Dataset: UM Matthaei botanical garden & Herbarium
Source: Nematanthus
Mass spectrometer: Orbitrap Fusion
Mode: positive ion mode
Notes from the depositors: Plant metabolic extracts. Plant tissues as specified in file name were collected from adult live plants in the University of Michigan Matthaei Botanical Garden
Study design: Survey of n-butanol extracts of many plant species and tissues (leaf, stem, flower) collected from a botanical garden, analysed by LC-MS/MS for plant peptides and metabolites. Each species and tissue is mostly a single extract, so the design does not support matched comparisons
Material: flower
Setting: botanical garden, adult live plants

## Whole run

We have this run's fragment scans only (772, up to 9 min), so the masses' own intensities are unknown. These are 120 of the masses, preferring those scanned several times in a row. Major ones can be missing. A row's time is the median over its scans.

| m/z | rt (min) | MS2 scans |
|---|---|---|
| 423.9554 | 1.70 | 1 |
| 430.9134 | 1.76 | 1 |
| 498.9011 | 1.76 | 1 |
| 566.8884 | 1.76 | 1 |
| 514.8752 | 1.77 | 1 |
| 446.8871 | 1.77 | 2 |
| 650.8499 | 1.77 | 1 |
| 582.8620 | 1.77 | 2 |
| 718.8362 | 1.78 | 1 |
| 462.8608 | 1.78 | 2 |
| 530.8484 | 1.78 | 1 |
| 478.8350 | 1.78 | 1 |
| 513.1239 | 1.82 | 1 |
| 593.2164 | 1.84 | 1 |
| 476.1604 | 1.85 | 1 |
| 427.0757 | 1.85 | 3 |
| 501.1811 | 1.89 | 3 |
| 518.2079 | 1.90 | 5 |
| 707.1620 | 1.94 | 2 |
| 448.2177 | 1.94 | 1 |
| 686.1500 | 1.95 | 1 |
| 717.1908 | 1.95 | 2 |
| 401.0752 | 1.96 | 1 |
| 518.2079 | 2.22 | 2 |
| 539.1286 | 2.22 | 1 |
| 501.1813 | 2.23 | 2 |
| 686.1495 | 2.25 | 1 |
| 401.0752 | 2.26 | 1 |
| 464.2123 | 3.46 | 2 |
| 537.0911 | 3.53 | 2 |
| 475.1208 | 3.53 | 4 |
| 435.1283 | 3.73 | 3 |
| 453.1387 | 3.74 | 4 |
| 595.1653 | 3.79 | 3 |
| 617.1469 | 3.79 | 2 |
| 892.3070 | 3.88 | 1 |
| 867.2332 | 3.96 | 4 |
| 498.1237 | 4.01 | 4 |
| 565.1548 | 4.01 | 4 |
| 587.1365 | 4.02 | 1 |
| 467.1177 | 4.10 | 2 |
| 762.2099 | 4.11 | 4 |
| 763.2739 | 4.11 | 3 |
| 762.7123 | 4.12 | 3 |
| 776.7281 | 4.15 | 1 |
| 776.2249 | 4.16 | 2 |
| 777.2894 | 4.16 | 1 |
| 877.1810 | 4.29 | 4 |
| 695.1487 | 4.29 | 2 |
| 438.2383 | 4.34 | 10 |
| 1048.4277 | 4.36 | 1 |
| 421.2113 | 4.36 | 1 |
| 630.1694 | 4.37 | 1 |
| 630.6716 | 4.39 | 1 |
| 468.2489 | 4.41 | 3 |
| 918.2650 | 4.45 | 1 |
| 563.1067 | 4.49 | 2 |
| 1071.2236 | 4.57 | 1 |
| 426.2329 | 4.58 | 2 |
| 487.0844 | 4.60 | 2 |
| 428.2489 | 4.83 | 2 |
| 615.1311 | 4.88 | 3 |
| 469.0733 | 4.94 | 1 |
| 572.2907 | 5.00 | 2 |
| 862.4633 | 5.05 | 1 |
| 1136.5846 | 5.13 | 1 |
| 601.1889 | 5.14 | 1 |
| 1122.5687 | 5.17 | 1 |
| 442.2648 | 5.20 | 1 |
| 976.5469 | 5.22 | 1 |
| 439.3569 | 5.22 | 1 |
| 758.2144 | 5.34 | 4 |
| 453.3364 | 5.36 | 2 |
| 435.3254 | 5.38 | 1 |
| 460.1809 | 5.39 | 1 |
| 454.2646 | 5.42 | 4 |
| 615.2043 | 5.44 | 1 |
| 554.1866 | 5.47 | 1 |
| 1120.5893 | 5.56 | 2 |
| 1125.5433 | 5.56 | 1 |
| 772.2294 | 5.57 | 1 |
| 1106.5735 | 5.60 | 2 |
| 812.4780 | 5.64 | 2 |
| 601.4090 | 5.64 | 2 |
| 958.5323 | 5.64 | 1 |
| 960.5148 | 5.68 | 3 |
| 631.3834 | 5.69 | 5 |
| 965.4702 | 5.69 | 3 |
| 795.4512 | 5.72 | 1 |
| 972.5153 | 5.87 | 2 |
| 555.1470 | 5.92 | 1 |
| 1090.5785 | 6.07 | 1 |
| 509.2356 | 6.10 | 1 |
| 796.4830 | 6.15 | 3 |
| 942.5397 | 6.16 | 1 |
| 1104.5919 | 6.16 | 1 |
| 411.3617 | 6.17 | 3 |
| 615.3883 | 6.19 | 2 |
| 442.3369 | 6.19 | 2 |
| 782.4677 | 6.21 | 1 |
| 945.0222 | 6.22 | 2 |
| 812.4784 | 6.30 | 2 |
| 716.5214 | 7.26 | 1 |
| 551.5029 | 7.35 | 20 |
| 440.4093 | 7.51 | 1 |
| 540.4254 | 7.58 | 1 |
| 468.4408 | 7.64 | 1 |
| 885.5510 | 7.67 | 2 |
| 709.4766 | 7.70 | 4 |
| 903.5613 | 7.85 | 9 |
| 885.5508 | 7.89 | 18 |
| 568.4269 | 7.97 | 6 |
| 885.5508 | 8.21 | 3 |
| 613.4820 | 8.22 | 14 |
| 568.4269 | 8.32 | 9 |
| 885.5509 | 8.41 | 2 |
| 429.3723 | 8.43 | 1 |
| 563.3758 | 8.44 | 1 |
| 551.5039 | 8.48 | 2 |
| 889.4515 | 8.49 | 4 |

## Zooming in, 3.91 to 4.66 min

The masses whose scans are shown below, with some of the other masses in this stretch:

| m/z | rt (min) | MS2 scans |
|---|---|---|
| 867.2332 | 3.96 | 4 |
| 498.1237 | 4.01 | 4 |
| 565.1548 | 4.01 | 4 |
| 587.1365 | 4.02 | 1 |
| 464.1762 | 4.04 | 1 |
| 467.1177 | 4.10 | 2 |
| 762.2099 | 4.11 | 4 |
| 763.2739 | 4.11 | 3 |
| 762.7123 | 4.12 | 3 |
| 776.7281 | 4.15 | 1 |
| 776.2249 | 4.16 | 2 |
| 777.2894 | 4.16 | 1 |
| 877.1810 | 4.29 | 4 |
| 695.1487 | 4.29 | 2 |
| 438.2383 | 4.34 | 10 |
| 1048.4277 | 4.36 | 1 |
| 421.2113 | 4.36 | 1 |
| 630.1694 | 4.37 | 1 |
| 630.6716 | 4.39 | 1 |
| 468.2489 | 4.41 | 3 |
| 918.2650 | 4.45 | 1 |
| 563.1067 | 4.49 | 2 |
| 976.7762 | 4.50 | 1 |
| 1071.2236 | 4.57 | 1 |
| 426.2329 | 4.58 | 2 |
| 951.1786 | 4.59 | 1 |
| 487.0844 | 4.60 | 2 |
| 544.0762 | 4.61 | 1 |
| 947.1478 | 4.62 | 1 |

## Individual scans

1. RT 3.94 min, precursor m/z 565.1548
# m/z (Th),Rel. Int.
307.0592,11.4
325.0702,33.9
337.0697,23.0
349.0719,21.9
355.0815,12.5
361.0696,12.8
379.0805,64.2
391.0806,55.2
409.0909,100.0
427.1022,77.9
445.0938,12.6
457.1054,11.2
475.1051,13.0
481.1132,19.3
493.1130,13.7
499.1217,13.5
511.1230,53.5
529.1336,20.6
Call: Putatively Isoschaftoside (C26H28O14, [M+H]+): C1OC(c2c(O)c(C3OC(CO)C(O)C(O)C3O)c3oc(-c4ccc(O)cc4)cc(=O)c3c2O)C(O)C(O)C1O Could also be Schaftoside (O=c1cc(-c2ccc(O)cc2)oc2c(C3OCC(O)C(O)C3O)c(O)c(C3OC(CO)C(O)C(O)C3O)c(O)c12).
Assigned peaks:
  529.1336 = C26H25O12+
  511.1230 = C26H23O11+
  499.1217 = C25H23O11+
  493.1130 = C26H21O10+
  481.1132 = C25H21O10+
  427.1022 = C22H19O9+
  355.0815 = C19H15O7+
  337.0697 = C19H13O6+
  325.0702 = C18H13O6+
  307.0592 = C18H11O5+

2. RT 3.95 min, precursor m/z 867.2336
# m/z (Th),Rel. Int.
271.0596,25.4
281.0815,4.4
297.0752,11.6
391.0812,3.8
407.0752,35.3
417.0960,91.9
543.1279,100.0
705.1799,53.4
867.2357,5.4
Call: Likely formula C42H42O20 ([M+H]+, ion C42H43O20+). (p = 0.88). Likely class: Flavonoids.
Assigned peaks:
  867.2357 = C42H43O20+ precursor
  705.1799 = C36H33O15+
  543.1279 = C30H23O10+
  417.0960 = C24H17O7+
  407.0752 = C22H15O8+
  297.0752 = C17H13O5+
  281.0815 = C17H13O4+
  271.0596 = C15H11O5+

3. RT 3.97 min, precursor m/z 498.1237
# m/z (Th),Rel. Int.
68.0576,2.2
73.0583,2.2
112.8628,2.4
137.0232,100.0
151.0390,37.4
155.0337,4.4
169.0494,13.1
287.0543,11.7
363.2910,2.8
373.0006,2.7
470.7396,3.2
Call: Likely formula C21H20O13 ([M+NH4]+, ion C21H24NO13+). (p = 0.99).
Assigned peaks:
  287.0543 = C15H11O6+
  169.0494 = C8H9O4+
  155.0337 = C7H7O4+
  151.0390 = C8H7O3+
  137.0232 = C7H5O3+

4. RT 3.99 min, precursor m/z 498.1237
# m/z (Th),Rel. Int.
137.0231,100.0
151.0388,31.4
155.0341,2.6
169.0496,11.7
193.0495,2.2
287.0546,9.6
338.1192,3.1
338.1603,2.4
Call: Likely formula C21H20O13 ([M+NH4]+, ion C21H24NO13+). (p = 0.99).
Assigned peaks:
  287.0546 = C15H11O6+
  169.0496 = C8H9O4+
  151.0388 = C8H7O3+
  137.0231 = C7H5O3+

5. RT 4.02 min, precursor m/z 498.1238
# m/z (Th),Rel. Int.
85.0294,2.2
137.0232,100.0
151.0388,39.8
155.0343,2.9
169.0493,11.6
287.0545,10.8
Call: Likely formula C21H20O13 ([M+NH4]+, ion C21H24NO13+). (p = 0.99).
Assigned peaks:
  287.0545 = C15H11O6+
  169.0493 = C8H9O4+
  151.0388 = C8H7O3+
  137.0232 = C7H5O3+

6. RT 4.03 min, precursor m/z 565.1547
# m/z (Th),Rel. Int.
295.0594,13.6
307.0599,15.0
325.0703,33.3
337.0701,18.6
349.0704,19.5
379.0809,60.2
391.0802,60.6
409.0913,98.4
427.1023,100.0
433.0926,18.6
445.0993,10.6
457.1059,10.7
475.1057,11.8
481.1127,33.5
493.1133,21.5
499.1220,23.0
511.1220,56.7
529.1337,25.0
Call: Putatively Isoschaftoside (C26H28O14, [M+H]+): O=c1cc(-c2ccc(O)cc2)oc2c(C3OC(CO)C(O)C(O)C3O)c(O)c(C3OCC(O)C(O)C3O)c(O)c12 Ambiguous: Schaftoside (O=c1cc(-c2ccc(O)cc2)oc2c(C3OCC(O)C(O)C3O)c(O)c(C3OC(CO)C(O)C(O)C3O)c(O)c12) fits too.
Assigned peaks:
  529.1337 = C26H25O12+
  511.1220 = C26H23O11+
  499.1220 = C25H23O11+
  493.1133 = C26H21O10+
  481.1127 = C25H21O10+
  475.1057 = C19H23O14+
  445.0993 = C18H21O13+
  433.0926 = C24H17O8+
  427.1023 = C22H19O9+
  337.0701 = C19H13O6+
  325.0703 = C18H13O6+
  307.0599 = C18H11O5+
  295.0594 = C17H11O5+

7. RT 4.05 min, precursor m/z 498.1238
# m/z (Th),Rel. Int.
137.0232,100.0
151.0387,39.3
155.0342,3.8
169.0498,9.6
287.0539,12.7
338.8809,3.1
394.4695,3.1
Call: Likely formula C21H20O13 ([M+NH4]+, ion C21H24NO13+). (p = 0.99).
Assigned peaks:
  287.0539 = C15H11O6+
  169.0498 = C8H9O4+
  151.0387 = C8H7O3+
  137.0232 = C7H5O3+

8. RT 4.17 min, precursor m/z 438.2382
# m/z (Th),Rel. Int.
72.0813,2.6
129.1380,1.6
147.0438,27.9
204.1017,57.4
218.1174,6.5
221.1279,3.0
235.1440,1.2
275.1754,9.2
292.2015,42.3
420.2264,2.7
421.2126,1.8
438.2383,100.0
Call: Level 3: C25H31N3O4 | [M+H]+ | Dicoumaroyl Spermidine or isomer | c1(O)ccc(C=CC(=O)NCCCCNCCCNC(=O)C=Cc2ccc(O)cc2)cc1.
Assigned peaks:
  438.2383 = C25H32N3O4+ precursor
  421.2126 = C25H29N2O4+
  420.2264 = C25H30N3O3+
  292.2015 = C16H26N3O2+
  275.1754 = C16H23N2O2+
  221.1279 = C12H17N2O2+
  204.1017 = C12H14NO2+
  147.0438 = C9H7O2+
  129.1380 = C7H17N2+
  72.0813 = C4H10N+

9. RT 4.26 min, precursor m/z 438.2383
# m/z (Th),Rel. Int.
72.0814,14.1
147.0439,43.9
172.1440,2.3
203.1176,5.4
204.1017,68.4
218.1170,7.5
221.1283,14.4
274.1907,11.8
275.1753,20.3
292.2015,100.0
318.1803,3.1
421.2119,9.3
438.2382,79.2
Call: Ion formula C25H32N3O4+; adduct and structure open. (p = 1.00).
Assigned peaks:
  438.2382 = C25H32N3O4+ precursor
  421.2119 = C25H29N2O4+
  292.2015 = C16H26N3O2+
  275.1753 = C16H23N2O2+
  274.1907 = C16H24N3O+
  221.1283 = C12H17N2O2+
  218.1170 = C13H16NO2+
  204.1017 = C12H14NO2+
  203.1176 = C12H15N2O+
  147.0439 = C9H7O2+
  72.0814 = C4H10N+

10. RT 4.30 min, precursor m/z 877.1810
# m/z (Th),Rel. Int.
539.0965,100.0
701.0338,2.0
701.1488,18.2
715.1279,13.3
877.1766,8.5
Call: Best ion formula, uncertain: C42H37O21+. (p = 0.76).
Assigned peaks:
  877.1766 = C42H37O21+ precursor
  715.1279 = C36H27O16+
  701.1488 = C36H29O15+
  539.0965 = C30H19O10+

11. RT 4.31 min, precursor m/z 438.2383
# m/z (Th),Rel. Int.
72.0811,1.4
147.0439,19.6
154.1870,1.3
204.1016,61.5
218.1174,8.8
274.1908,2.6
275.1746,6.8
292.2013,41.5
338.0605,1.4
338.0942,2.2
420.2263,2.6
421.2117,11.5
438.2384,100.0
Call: Ion formula C25H32N3O4+; adduct and structure open. (p = 1.00).
Assigned peaks:
  438.2384 = C25H32N3O4+ precursor
  421.2117 = C25H29N2O4+
  420.2263 = C25H30N3O3+
  292.2013 = C16H26N3O2+
  275.1746 = C16H23N2O2+
  274.1908 = C16H24N3O+
  218.1174 = C13H16NO2+
  204.1016 = C12H14NO2+
  147.0439 = C9H7O2+

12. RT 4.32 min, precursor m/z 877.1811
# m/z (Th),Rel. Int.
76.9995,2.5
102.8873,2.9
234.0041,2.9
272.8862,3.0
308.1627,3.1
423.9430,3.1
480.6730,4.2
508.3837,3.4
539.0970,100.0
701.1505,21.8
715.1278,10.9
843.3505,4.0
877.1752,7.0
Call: Best ion formula, uncertain: C42H37O21+. (p = 0.76).
Assigned peaks:
  877.1752 = C42H37O21+ precursor
  715.1278 = C36H27O16+
  701.1505 = C36H29O15+
  539.0970 = C30H19O10+

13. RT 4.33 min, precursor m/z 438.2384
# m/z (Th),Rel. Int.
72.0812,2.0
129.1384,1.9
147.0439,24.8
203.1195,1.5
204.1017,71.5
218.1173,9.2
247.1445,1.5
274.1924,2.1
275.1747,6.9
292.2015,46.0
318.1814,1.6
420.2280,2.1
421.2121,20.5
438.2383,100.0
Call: Ion formula C25H32N3O4+; adduct and structure open. (p = 1.00).
Assigned peaks:
  438.2383 = C25H32N3O4+ precursor
  421.2121 = C25H29N2O4+
  292.2015 = C16H26N3O2+
  275.1747 = C16H23N2O2+
  218.1173 = C13H16NO2+
  204.1017 = C12H14NO2+
  147.0439 = C9H7O2+

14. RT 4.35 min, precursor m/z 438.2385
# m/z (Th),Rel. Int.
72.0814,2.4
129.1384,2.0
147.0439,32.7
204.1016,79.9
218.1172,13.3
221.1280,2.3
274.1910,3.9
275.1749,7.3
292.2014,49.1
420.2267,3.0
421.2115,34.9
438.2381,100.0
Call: Ion formula C25H32N3O4+; adduct and structure open. (p = 1.00).
Assigned peaks:
  438.2381 = C25H32N3O4+ precursor
  421.2115 = C25H29N2O4+
  292.2014 = C16H26N3O2+
  275.1749 = C16H23N2O2+
  274.1910 = C16H24N3O+
  218.1172 = C13H16NO2+
  204.1016 = C12H14NO2+
  147.0439 = C9H7O2+

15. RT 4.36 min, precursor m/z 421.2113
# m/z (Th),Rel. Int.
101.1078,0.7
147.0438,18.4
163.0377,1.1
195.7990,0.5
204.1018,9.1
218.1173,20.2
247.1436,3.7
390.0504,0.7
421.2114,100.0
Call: Comes out with scan 8, and together they fit one molecule, C25H31N3O4, as [M+H]+ there and [M+H-NH3]+ here. So this ion is probably C25H29N2O4+.
Assigned peaks:
  421.2114 = C25H29N2O4+ precursor
  247.1436 = C14H19N2O2+
  218.1173 = C13H16NO2+
  204.1018 = C12H14NO2+
  147.0438 = C9H7O2+

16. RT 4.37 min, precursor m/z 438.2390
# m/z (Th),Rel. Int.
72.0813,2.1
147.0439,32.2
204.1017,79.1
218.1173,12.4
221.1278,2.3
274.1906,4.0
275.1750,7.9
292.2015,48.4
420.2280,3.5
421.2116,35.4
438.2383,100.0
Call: Ion formula C25H32N3O4+; adduct and structure open. (p = 1.00).
Assigned peaks:
  438.2383 = C25H32N3O4+ precursor
  421.2116 = C25H29N2O4+
  420.2280 = C25H30N3O3+
  292.2015 = C16H26N3O2+
  275.1750 = C16H23N2O2+
  274.1906 = C16H24N3O+
  218.1173 = C13H16NO2+
  204.1017 = C12H14NO2+
  147.0439 = C9H7O2+

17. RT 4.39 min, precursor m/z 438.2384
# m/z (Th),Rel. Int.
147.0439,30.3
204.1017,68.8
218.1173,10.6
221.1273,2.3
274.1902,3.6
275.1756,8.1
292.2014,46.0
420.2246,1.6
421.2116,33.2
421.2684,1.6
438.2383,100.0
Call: Ion formula C25H32N3O4+; adduct and structure open. (p = 1.00).
Assigned peaks:
  438.2383 = C25H32N3O4+ precursor
  421.2116 = C25H29N2O4+
  292.2014 = C16H26N3O2+
  275.1756 = C16H23N2O2+
  274.1902 = C16H24N3O+
  218.1173 = C13H16NO2+
  204.1017 = C12H14NO2+
  147.0439 = C9H7O2+

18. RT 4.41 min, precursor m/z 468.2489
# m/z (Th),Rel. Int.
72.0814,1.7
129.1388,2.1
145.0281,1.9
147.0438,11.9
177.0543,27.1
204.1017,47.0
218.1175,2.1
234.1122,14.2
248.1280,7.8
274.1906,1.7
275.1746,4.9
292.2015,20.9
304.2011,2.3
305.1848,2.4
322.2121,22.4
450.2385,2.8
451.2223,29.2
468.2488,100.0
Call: Ion formula C26H34N3O5+; adduct and structure open. (p = 1.00).
Assigned peaks:
  468.2488 = C26H34N3O5+ precursor
  451.2223 = C26H31N2O5+
  450.2385 = C26H32N3O4+
  322.2121 = C17H28N3O3+
  305.1848 = C17H25N2O3+
  304.2011 = C17H26N3O2+
  292.2015 = C16H26N3O2+
  275.1746 = C16H23N2O2+
  248.1280 = C14H18NO3+
  234.1122 = C13H16NO3+
  218.1175 = C13H16NO2+
  204.1017 = C12H14NO2+
  177.0543 = C10H9O3+
  147.0438 = C9H7O2+
  145.0281 = C9H5O2+
  129.1388 = C7H17N2+

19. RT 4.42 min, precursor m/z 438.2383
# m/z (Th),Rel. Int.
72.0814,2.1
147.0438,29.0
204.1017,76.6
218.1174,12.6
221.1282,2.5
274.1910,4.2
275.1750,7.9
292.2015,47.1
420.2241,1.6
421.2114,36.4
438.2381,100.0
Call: Ion formula C25H32N3O4+; adduct and structure open. (p = 1.00).
Assigned peaks:
  438.2381 = C25H32N3O4+ precursor
  421.2114 = C25H29N2O4+
  292.2015 = C16H26N3O2+
  275.1750 = C16H23N2O2+
  274.1910 = C16H24N3O+
  218.1174 = C13H16NO2+
  204.1017 = C12H14NO2+
  147.0438 = C9H7O2+

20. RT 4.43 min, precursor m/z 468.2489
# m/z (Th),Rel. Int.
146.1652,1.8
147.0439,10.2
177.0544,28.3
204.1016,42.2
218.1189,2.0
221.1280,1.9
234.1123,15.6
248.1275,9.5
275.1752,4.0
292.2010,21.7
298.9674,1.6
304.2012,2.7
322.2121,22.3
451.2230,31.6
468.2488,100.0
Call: Ion formula C26H34N3O5+; adduct and structure open. (p = 1.00).
Assigned peaks:
  468.2488 = C26H34N3O5+ precursor
  451.2230 = C26H31N2O5+
  322.2121 = C17H28N3O3+
  304.2012 = C17H26N3O2+
  292.2010 = C16H26N3O2+
  275.1752 = C16H23N2O2+
  248.1275 = C14H18NO3+
  234.1123 = C13H16NO3+
  221.1280 = C12H17N2O2+
  204.1016 = C12H14NO2+
  177.0544 = C10H9O3+
  147.0439 = C9H7O2+
  146.1652 = C7H20N3+

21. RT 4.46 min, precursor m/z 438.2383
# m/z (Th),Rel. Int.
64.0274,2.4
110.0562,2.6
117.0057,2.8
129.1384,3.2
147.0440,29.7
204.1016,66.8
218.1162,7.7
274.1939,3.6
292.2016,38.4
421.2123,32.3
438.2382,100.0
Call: Ion formula C25H32N3O4+; adduct and structure open. (p = 1.00).
Assigned peaks:
  438.2382 = C25H32N3O4+ precursor
  421.2123 = C25H29N2O4+
  292.2016 = C16H26N3O2+
  218.1162 = C13H16NO2+
  204.1016 = C12H14NO2+
  147.0440 = C9H7O2+
  129.1384 = C7H17N2+

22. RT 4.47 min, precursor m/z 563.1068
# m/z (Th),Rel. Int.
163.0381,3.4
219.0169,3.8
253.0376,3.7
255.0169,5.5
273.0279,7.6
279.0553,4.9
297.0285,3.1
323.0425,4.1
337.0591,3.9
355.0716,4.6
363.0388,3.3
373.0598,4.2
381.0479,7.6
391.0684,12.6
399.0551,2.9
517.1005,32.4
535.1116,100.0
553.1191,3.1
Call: Candidate ion formulas, none certain: C22H27O15S+, score 0.89. Under C22H27O15S+: fragments: 535.1116 C21H27O14S+, 517.1005 C21H25O13S+, 391.0684 C15H19O10S+, 381.0479 C13H17O11S+, 323.0425 C11H15O9S+, 273.0279 C7H13O9S+, 255.0169 C7H11O8S+. Losses from the precursor: CO to 535.1116, CH2O2 to 517.1005.

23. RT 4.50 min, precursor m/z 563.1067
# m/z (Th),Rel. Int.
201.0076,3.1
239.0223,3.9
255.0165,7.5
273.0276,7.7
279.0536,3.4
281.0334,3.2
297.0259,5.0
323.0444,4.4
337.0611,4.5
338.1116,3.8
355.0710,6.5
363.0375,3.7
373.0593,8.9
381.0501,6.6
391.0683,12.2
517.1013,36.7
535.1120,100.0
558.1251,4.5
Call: Candidate ion formulas, none certain: C22H27O15S+, score 0.56. Under C22H27O15S+: peaks explained: 535.1120 C21H27O14S+, 517.1013 C21H25O13S+, 391.0683 C15H19O10S+, 381.0501 C13H17O11S+, 337.0611 C8H17O14+, 297.0259 C9H13O9S+, 273.0276 C7H13O9S+, 255.0165 C7H11O8S+. Losses from the precursor: CO to 535.1120, CH2O2 to 517.1013.

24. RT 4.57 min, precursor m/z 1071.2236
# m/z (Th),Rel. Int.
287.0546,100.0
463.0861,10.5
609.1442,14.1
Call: Likely formula C23H24O14 ([2M+Na]+, ion C46H48NaO28+). Another ion of the same compound would help confirm this. (p = 0.80).
Assigned peaks:
  287.0546 = C15H11O6+

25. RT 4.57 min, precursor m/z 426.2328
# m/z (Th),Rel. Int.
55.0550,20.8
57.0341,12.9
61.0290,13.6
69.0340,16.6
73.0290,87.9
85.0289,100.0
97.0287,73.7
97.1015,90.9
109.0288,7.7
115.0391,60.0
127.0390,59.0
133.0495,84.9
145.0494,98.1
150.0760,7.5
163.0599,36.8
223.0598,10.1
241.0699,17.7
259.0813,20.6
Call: Likely formula C18H32O10 ([M+NH4]+, ion C18H36NO10+). (p = 0.85).
Assigned peaks:
  223.0598 = C11H11O5+
  163.0599 = C6H11O5+
  150.0760 = C5H12NO4+
  145.0494 = C6H9O4+
  133.0495 = C5H9O4+
  127.0390 = C6H7O3+
  115.0391 = C5H7O3+
  109.0288 = C6H5O2+
  97.1015 = C7H13+
  97.0287 = C5H5O2+
  85.0289 = C4H5O2+
  73.0290 = C3H5O2+
  69.0340 = C4H5O+
  61.0290 = C2H5O2+
  57.0341 = C3H5O+
  55.0550 = C4H7+

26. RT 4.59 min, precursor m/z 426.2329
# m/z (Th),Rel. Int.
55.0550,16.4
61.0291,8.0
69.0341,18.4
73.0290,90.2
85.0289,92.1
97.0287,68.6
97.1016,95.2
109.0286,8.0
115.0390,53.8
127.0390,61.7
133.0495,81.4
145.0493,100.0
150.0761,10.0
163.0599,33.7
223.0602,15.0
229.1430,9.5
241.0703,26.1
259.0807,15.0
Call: Likely formula C18H32O10 ([M+NH4]+, ion C18H36NO10+). (p = 0.99). Likely class: Fatty Acyls.
Candidates for C18H32O10 [M+NH4]+, with the chance of each:
  CCCC=CCCOC1OC(COC2OCC(O)C(O)C2O)C(O)C(O)C1O (in silico) 0.10
  C=CC(CCCC)OC1OC(COC2OCC(O)C(O)C2O)C(O)C(O)C1O (in silico) 0.03
  none of these 0.87
Assigned peaks:
  229.1430 = C12H21O4+
  223.0602 = C11H11O5+
  163.0599 = C6H11O5+
  150.0761 = C5H12NO4+
  145.0493 = C6H9O4+
  133.0495 = C5H9O4+
  127.0390 = C6H7O3+
  115.0390 = C5H7O3+
  109.0286 = C6H5O2+
  97.1016 = C7H13+
  97.0287 = C5H5O2+
  85.0289 = C4H5O2+
  73.0290 = C3H5O2+
  69.0341 = C4H5O+
  61.0291 = C2H5O2+
  55.0550 = C4H7+

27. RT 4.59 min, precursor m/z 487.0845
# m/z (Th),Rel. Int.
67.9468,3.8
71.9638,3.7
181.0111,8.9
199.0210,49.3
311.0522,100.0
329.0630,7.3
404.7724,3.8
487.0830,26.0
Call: [M+Na]+ of C21H20O12; probably eriodictoyl-7-O-beta-D-glucopyranosiduronic acid, O=C1CC(c2ccc(O)c(O)c2)Oc2cc(OC3OC(C(=O)O)C(O)C(O)C3O)cc(O)c21 or a near isomer. (p = 0.85).
Candidates for C21H20O12 [M+Na]+, with the chance of each:
  eriodictoyl-7-O-beta-D-glucopyranosiduronic acid, O=C1CC(c2ccc(O)c(O)c2)Oc2cc(OC3OC(C(=O)O)C(O)C(O)C3O)cc(O)c21 0.37
  O=C1c2c(O)cc(O)cc2OC(c2ccc(O)cc2)C1OC1OC(C(=O)O)C(O)C(O)C1O 0.14
  none of these 0.49
Assigned peaks:
  487.0830 = C21H20NaO12+ precursor
  329.0630 = C15H14NaO7+
  311.0522 = C15H12NaO6+
  199.0210 = C6H8NaO6+
  181.0111 = C6H6NaO5+

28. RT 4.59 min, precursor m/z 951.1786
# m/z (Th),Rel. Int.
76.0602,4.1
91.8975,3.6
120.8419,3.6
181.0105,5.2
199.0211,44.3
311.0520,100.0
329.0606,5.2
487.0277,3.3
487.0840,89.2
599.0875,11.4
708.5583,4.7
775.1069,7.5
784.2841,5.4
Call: Comes out with scan 27, and together they fit one molecule, C21H20O12, as [M+Na]+ there and [2M+Na]+ here. So this ion is probably C42H40NaO24+.
Assigned peaks:
  775.1069 = C35H28NaO19+
  487.0840 = C21H20NaO12+
  311.0520 = C15H12NaO6+
  199.0211 = C6H8NaO6+
  181.0105 = C6H6NaO5+

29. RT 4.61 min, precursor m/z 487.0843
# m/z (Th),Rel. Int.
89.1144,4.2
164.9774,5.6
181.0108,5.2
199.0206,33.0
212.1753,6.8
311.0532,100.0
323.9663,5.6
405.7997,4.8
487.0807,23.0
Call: [M+Na]+ of C21H20O12; probably eriodictoyl-7-O-beta-D-glucopyranosiduronic acid, O=C1CC(c2ccc(O)c(O)c2)Oc2cc(OC3OC(C(=O)O)C(O)C(O)C3O)cc(O)c21 or a near isomer. (p = 0.85).
Candidates for C21H20O12 [M+Na]+, with the chance of each:
  eriodictoyl-7-O-beta-D-glucopyranosiduronic acid, O=C1CC(c2ccc(O)c(O)c2)Oc2cc(OC3OC(C(=O)O)C(O)C(O)C3O)cc(O)c21 0.37
  O=C1c2c(O)cc(O)cc2OC(c2ccc(O)cc2)C1OC1OC(C(=O)O)C(O)C(O)C1O 0.14
  none of these 0.49
Assigned peaks:
  487.0807 = C21H20NaO12+ precursor
  311.0532 = C15H12NaO6+
  199.0206 = C6H8NaO6+
  181.0108 = C6H6NaO5+

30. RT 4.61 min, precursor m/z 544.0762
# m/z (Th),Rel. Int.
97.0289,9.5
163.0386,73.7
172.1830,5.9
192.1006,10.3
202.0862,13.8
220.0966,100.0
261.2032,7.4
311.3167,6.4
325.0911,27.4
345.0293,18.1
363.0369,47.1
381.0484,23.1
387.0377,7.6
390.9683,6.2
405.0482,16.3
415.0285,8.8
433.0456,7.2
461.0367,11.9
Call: Candidate ion formulas, none certain: C21H22NO14S+, score 0.49. Low-mass fragments fit 97.0289 C5H5O2+.

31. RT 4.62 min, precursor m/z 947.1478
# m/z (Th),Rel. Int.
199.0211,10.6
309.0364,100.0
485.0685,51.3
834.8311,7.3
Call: Tentatively Kaempferol 3-glucuronide, O=C(O)C1OC(Oc2c(-c3ccc(O)cc3)oc3cc(O)cc(O)c3c2=O)C(O)C(O)C1O or a related isomer (C21H18O12, [2M+Na]+). Another ion of the same compound would help confirm this. (p = 0.55).
Assigned peaks:
  309.0364 = C15H10NaO6+
  199.0211 = C6H8NaO6+

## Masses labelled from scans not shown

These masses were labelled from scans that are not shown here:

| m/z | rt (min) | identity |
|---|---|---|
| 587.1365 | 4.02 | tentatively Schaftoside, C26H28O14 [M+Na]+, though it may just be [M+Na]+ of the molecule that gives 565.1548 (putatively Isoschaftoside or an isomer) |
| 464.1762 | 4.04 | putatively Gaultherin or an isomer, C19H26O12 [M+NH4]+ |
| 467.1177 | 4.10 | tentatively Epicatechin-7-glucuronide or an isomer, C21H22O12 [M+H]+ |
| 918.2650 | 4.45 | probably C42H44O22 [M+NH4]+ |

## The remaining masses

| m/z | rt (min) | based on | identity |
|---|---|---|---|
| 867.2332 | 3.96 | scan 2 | probably C42H42O20 [M+H]+ |
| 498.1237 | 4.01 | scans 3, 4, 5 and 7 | probably C21H20O13 [M+NH4]+ |
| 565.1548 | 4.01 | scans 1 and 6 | putatively Isoschaftoside or an isomer, C26H28O14 [M+H]+ |
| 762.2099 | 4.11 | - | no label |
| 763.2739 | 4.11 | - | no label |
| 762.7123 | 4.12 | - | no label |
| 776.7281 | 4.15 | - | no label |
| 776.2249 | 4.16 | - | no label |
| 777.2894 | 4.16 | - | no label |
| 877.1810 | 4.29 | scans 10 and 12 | tentatively C42H37O21+ |
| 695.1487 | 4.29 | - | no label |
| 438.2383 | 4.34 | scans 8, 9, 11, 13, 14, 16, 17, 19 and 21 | tentatively Dicoumaroyl Spermidine or an isomer, C25H31N3O4 [M+H]+ |
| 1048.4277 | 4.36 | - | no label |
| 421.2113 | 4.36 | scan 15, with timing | probably [M+H-NH3]+ of the molecule that gives 438.2383 (tentatively Dicoumaroyl Spermidine or an isomer) |
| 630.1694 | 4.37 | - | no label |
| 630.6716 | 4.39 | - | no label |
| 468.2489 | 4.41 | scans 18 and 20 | C26H34N3O5+ |
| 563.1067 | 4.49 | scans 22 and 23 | no label |
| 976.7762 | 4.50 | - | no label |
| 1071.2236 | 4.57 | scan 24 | probably C23H24O14 [2M+Na]+ |
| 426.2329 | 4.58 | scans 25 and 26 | probably C18H32O10 [M+NH4]+ |
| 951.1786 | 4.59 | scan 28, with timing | probably [2M+Na]+ of the molecule that gives 487.0844 (C21H20O12) |
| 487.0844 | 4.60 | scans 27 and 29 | likely eriodictoyl-7-O-beta-D-glucopyranosiduronic acid or an isomer, C21H20O12 [M+Na]+ |
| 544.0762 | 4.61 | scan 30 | no label |
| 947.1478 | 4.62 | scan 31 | tentatively Kaempferol 3-glucuronide or an isomer, C21H18O12 [2M+Na]+ |

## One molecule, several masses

- At 4.34 min, 2 masses probably come from one molecule, tentatively Dicoumaroyl Spermidine or an isomer (C25H31N3O4): 438.2383 [M+H]+ and 421.2113 [M+H-NH3]+.
- At 4.60 min, 2 masses probably come from one molecule, likely eriodictoyl-7-O-beta-D-glucopyranosiduronic acid or an isomer (C21H20O12): 487.0844 [M+Na]+ and 951.1786 [2M+Na]+.